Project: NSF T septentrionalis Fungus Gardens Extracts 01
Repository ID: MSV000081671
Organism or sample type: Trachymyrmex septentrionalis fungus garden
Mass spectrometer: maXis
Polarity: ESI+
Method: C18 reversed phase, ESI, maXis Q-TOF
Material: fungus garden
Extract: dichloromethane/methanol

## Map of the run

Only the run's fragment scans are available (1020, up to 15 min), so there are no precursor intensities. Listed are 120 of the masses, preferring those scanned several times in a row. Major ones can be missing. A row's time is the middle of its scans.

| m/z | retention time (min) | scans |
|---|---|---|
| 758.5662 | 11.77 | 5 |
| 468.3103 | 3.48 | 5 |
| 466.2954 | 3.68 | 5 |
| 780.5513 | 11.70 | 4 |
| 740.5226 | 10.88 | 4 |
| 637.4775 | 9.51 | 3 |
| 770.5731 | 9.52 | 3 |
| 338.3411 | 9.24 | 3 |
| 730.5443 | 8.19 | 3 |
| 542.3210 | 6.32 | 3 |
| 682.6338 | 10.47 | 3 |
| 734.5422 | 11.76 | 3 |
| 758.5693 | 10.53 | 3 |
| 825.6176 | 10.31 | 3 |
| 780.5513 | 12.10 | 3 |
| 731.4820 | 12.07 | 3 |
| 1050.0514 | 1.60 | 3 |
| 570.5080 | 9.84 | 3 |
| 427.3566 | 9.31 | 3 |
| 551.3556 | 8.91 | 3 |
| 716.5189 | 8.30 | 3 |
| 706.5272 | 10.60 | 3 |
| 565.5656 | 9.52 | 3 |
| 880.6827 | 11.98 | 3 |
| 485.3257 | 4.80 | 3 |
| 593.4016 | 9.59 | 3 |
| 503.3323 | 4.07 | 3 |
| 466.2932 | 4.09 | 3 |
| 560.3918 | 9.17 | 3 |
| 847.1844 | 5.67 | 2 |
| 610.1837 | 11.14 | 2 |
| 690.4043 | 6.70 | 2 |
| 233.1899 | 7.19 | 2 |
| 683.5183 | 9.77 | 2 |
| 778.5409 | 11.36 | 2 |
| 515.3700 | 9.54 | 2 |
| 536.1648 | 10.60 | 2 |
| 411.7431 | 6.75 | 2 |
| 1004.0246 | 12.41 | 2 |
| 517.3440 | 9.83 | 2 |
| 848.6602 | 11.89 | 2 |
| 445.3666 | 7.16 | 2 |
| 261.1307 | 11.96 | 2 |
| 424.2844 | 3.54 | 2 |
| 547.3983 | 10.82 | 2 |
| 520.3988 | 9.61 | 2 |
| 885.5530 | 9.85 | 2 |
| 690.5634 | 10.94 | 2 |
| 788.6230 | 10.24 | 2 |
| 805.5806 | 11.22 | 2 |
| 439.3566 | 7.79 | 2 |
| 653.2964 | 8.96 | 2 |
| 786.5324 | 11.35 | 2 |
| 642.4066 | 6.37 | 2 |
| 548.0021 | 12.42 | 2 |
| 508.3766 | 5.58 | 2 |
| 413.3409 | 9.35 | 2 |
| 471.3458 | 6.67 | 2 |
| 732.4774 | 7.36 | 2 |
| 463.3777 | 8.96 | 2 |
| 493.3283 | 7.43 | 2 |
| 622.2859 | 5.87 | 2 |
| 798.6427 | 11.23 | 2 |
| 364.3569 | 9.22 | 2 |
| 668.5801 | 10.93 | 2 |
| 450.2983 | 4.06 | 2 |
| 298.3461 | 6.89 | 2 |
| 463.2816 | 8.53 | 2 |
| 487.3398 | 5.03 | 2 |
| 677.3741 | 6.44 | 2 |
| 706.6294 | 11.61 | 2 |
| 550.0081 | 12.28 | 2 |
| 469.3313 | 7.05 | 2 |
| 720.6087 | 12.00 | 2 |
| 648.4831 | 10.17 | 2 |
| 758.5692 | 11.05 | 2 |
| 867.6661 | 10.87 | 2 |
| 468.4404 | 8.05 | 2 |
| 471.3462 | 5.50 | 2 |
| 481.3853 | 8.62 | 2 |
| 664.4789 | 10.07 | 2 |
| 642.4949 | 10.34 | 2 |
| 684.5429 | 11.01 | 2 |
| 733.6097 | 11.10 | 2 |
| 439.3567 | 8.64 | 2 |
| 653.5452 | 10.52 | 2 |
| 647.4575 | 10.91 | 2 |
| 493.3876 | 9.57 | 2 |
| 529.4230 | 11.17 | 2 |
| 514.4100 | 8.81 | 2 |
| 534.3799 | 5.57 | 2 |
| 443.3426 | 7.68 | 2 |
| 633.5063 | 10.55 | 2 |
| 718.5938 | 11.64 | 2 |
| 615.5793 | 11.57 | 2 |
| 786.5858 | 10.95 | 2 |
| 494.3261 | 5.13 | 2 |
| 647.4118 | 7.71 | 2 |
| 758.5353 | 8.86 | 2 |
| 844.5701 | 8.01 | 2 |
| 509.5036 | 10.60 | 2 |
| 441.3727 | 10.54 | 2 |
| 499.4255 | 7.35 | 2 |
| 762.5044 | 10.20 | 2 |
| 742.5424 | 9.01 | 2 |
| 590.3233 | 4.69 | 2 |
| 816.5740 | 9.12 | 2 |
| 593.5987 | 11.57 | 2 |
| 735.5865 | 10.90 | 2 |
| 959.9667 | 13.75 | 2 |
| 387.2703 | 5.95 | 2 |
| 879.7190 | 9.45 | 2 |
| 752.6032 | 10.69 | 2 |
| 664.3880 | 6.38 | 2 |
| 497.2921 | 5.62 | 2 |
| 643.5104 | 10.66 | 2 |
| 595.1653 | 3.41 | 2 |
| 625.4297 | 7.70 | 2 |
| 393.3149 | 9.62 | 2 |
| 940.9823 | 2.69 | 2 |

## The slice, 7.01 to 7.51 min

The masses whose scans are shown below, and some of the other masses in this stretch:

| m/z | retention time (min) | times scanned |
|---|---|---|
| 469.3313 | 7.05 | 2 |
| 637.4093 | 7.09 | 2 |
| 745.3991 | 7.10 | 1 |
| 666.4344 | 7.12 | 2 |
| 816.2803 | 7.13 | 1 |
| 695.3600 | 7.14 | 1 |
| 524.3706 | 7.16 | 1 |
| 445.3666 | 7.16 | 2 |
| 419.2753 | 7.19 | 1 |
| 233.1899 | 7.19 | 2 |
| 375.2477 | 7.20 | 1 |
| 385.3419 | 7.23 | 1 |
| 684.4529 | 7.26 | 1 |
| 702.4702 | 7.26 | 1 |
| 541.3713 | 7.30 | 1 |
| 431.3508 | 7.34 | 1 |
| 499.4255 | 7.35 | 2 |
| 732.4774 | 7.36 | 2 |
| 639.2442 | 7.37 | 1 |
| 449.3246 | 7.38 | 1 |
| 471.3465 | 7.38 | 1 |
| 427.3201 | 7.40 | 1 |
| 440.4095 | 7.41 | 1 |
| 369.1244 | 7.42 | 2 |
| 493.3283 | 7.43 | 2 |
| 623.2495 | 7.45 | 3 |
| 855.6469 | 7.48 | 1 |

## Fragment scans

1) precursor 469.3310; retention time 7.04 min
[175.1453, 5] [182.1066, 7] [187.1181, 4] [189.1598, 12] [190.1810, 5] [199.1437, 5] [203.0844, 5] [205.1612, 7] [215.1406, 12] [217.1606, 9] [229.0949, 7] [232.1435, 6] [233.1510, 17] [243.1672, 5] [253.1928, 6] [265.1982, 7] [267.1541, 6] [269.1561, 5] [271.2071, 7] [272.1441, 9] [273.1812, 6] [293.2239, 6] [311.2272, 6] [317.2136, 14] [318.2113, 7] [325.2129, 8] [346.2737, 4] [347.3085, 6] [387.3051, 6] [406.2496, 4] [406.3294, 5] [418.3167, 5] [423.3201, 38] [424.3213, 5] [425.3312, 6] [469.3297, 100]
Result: Ion formula C30H45O4+; adduct and structure open. A better scan would help confirm this.

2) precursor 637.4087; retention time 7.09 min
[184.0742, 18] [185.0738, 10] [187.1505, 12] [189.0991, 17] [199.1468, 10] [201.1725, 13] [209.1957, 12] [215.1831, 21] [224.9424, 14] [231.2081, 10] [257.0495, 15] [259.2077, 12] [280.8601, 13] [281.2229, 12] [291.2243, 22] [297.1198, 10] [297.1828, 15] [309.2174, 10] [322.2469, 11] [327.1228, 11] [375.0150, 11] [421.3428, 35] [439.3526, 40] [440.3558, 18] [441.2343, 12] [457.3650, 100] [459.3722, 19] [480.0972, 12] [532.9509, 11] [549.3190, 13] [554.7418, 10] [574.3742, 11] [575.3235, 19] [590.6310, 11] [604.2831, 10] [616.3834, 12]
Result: Best ion formula, uncertain: C39H57O7+. A better scan would help confirm this. Much of the strong signal is not assigned to this ion.

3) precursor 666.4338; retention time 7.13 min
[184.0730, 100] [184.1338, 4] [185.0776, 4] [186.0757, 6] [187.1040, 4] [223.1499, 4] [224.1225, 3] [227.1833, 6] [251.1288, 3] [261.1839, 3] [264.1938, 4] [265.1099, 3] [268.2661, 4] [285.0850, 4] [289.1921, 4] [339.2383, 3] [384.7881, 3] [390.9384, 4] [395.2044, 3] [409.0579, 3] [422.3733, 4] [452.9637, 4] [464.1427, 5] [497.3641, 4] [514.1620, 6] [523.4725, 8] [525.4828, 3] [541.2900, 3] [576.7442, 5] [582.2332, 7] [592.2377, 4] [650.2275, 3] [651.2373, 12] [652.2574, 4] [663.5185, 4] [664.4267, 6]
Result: C33H65NO10P+; most likely C33H64NO10P as [M+H]+. No structure assigned. (p = 0.81).
Peak formulas, by exact mass: 289.1921 C15H30O3P+ | 184.0730 C5H15NO4P+

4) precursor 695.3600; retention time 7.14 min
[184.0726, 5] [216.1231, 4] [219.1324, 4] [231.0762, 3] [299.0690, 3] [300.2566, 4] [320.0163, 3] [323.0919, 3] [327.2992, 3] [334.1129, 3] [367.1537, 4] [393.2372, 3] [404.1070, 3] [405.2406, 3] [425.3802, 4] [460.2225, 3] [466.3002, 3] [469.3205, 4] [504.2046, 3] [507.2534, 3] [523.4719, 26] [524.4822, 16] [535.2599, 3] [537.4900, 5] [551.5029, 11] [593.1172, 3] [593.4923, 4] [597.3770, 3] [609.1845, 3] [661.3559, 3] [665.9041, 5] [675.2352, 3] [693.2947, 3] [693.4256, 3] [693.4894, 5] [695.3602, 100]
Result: Ion formula C34H56NaO13+; adduct and structure open. Another ion of the same compound would help confirm this.

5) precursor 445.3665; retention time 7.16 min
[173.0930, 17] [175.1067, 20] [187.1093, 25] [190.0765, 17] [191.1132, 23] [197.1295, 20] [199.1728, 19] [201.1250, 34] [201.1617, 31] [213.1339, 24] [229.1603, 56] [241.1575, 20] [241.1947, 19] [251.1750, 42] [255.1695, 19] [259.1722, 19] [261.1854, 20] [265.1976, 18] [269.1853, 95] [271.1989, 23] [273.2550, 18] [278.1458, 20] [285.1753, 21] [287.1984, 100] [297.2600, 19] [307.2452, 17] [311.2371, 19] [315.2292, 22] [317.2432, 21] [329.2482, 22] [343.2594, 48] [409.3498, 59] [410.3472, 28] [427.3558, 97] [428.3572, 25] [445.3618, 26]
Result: Best ion formula, uncertain: C29H49O3+. Much of the strong signal is not assigned to this ion.

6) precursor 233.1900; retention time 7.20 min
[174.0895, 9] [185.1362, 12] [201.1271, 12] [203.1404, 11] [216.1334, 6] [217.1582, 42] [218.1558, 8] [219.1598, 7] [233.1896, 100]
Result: Ion formula C16H25O+; adduct and structure open.

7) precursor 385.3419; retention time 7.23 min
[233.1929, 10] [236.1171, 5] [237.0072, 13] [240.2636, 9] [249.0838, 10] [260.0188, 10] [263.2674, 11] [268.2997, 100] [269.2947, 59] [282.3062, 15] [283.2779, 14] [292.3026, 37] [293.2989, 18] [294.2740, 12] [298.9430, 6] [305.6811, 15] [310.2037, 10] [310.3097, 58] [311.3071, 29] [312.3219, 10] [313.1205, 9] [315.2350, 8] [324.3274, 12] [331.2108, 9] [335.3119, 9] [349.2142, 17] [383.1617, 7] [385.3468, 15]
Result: Best ion formula, uncertain: C22H45N2O3+. (p = 0.81).
Peak formulas, by exact mass: 324.3274 C21H42NO+ (CH3NO2 lost) | 310.3097 C20H40NO+ (C2H5NO2 lost) | 269.2947 C17H37N2+ | 268.2997 C18H38N+

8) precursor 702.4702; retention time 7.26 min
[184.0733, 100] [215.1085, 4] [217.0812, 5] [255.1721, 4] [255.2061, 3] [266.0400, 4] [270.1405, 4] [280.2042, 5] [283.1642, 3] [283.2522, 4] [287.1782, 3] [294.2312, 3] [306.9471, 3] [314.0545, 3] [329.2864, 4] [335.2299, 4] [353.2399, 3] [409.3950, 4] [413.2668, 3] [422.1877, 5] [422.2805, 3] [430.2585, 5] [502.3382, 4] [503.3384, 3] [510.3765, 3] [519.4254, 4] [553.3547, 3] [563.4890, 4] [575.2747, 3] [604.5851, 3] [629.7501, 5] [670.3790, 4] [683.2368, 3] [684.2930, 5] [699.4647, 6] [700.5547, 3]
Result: Likely the lipid PS 31:1 (C37H70NO10P, [M+H-H2O]+). (p = 0.74).
Peak formulas, by exact mass: 280.2042 C13H31NO3P+ | 184.0733 C5H15NO4P+

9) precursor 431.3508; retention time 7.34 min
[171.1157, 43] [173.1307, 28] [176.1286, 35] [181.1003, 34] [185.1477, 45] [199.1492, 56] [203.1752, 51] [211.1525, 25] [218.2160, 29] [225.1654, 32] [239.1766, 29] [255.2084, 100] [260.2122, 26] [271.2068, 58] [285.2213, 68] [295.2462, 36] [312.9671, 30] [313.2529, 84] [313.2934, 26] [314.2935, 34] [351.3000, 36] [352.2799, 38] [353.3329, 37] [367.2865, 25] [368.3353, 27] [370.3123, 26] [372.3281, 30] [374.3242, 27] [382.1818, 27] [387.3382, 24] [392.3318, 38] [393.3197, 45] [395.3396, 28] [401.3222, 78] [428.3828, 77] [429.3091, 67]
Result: Best ion formula, uncertain: C28H47O3+. Much of the strong signal is not assigned to this ion.

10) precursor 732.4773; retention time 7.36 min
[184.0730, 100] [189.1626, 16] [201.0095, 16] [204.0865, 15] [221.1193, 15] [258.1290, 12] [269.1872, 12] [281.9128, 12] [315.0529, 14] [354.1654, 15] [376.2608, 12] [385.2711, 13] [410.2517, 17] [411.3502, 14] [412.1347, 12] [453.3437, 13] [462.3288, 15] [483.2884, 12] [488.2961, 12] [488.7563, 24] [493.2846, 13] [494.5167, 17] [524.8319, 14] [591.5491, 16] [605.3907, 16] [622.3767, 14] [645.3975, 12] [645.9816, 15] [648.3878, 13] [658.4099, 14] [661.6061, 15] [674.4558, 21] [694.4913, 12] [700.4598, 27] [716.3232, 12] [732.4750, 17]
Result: Best ion formula, uncertain: C38H71NO10P+. A better scan would help confirm this.

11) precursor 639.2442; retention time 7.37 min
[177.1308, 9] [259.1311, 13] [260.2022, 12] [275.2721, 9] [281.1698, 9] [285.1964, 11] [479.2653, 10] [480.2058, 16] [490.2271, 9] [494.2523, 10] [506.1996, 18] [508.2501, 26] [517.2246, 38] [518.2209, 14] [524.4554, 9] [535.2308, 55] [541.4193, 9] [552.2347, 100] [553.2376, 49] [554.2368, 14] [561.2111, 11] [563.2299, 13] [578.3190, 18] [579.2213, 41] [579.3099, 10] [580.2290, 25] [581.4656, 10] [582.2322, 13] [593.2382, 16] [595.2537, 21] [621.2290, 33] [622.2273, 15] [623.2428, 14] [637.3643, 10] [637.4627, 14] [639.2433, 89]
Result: Ion formula C35H35N4O8+; adduct and structure open.

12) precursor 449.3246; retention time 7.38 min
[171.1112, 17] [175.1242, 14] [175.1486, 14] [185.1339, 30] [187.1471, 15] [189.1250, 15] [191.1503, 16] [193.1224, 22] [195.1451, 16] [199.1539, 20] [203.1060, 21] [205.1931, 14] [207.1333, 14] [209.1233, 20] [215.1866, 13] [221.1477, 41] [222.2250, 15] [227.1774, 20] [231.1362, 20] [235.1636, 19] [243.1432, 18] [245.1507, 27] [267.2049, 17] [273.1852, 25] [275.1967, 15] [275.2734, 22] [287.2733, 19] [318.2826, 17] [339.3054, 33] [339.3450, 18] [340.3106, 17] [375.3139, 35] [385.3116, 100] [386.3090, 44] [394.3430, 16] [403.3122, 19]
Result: Best ion formula, uncertain: C27H45O5+. Much of the strong signal is not assigned to this ion.

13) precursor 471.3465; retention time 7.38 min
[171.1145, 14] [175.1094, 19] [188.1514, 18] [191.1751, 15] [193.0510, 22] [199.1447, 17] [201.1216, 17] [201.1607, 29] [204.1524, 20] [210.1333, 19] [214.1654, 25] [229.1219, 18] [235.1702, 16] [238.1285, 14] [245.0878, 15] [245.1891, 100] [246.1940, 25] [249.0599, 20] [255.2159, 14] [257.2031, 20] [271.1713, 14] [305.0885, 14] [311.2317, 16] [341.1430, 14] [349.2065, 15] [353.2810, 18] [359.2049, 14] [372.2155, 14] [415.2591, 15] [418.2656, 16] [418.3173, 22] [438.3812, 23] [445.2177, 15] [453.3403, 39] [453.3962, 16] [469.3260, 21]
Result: Ion formula C30H47O4+; adduct and structure open. A better scan would help confirm this. Much of the strong signal is not assigned to this ion.

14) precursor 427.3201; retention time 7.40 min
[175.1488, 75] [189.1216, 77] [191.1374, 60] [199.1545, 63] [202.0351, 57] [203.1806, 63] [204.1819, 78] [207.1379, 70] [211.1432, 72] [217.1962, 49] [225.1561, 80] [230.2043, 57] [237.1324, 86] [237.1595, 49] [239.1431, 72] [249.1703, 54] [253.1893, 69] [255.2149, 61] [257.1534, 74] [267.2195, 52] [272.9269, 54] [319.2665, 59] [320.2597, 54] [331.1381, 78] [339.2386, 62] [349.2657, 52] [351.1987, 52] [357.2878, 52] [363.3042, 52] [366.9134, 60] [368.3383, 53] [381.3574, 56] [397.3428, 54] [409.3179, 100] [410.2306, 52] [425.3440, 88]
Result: Best ion formula, uncertain: C28H43O3+. Much of the strong signal is not assigned to this ion.

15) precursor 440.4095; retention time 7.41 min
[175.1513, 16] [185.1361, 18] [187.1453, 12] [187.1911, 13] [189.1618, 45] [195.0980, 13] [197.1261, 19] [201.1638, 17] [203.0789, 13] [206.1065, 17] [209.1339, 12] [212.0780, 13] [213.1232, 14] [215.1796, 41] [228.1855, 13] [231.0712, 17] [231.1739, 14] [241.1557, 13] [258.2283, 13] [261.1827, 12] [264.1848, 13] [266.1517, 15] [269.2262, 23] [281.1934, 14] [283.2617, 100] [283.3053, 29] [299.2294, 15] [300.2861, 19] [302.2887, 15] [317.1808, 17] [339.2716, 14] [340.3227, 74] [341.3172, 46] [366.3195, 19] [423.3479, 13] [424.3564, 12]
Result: Best ion formula, uncertain: C27H54NO3+. Much of the strong signal is not assigned to this ion.

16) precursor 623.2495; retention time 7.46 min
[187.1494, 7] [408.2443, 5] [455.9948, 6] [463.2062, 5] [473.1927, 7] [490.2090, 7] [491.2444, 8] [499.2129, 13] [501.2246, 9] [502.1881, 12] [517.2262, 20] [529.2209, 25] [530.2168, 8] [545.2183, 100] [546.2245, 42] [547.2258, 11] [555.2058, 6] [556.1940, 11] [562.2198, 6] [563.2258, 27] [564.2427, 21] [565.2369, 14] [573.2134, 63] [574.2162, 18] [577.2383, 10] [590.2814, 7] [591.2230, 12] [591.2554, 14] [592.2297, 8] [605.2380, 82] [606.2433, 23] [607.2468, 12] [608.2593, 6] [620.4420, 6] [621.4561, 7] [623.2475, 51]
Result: C35H35N4O7+; most likely C35H34N4O7 as [M+H]+. No structure assigned. (p = 0.95).
Peak formulas, by exact mass: 623.2475 C35H35N4O7+ precursor | 605.2380 C35H33N4O6+ (H2O lost) | 591.2230 C34H31N4O6+ (CH4O lost) | 573.2134 C34H29N4O5+ | 563.2258 C33H31N4O5+ (C2H4O2 lost) | 556.1940 C30H28N4O7+• | 545.2183 C33H29N4O4+ (C2H6O3 lost) | 530.2168 C31H32NO7+ (C4H3N3 lost) | 517.2262 C34H31NO4+• | 502.1881 C32H26N2O4+•

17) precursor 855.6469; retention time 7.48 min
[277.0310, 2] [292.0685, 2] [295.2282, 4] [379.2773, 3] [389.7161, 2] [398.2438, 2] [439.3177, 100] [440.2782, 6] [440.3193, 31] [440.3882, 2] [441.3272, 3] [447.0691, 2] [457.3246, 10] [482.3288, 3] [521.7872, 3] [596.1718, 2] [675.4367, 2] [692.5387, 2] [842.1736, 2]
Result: Best ion formula, uncertain: C54H88NaO6+. Another ion of the same compound would help confirm this. (p = 0.81).
Peak formulas, by exact mass: 439.3177 C27H44NaO3+

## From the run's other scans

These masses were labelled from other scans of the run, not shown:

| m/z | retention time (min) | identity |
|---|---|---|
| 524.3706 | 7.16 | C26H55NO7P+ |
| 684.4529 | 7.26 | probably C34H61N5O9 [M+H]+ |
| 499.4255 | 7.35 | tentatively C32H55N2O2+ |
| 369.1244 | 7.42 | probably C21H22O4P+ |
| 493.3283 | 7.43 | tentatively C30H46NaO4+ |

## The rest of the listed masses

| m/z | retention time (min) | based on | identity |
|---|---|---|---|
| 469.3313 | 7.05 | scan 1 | probably C30H45O4+ |
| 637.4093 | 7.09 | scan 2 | tentatively C39H57O7+ (the spectrum may be mixed) |
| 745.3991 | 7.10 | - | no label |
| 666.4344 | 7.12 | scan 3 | probably C33H64NO10P [M+H]+ |
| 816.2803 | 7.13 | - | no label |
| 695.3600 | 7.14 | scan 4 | probably C34H56NaO13+ |
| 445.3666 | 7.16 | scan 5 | tentatively C29H49O3+ (the spectrum may be mixed) |
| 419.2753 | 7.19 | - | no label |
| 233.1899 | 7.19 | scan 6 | probably C16H25O+ |
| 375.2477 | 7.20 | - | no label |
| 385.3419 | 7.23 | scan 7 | tentatively C22H45N2O3+ |
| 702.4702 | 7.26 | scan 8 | likely PS 31:1, C37H70NO10P [M+H-H2O]+ |
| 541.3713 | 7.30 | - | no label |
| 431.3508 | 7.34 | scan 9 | tentatively C28H47O3+ (the spectrum may be mixed) |
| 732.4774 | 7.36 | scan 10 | tentatively C38H71NO10P+ |
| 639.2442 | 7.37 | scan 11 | probably C35H35N4O8+ |
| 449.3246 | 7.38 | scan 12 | tentatively C27H45O5+ (the spectrum may be mixed) |
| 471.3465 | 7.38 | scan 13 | probably C30H47O4+ (the spectrum may be mixed) |
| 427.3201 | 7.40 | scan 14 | tentatively C28H43O3+ (the spectrum may be mixed) |
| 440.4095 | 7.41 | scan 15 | tentatively C27H54NO3+ (the spectrum may be mixed) |
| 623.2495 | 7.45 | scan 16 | probably C35H34N4O7 [M+H]+ |
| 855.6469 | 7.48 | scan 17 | tentatively C54H88NaO6+ |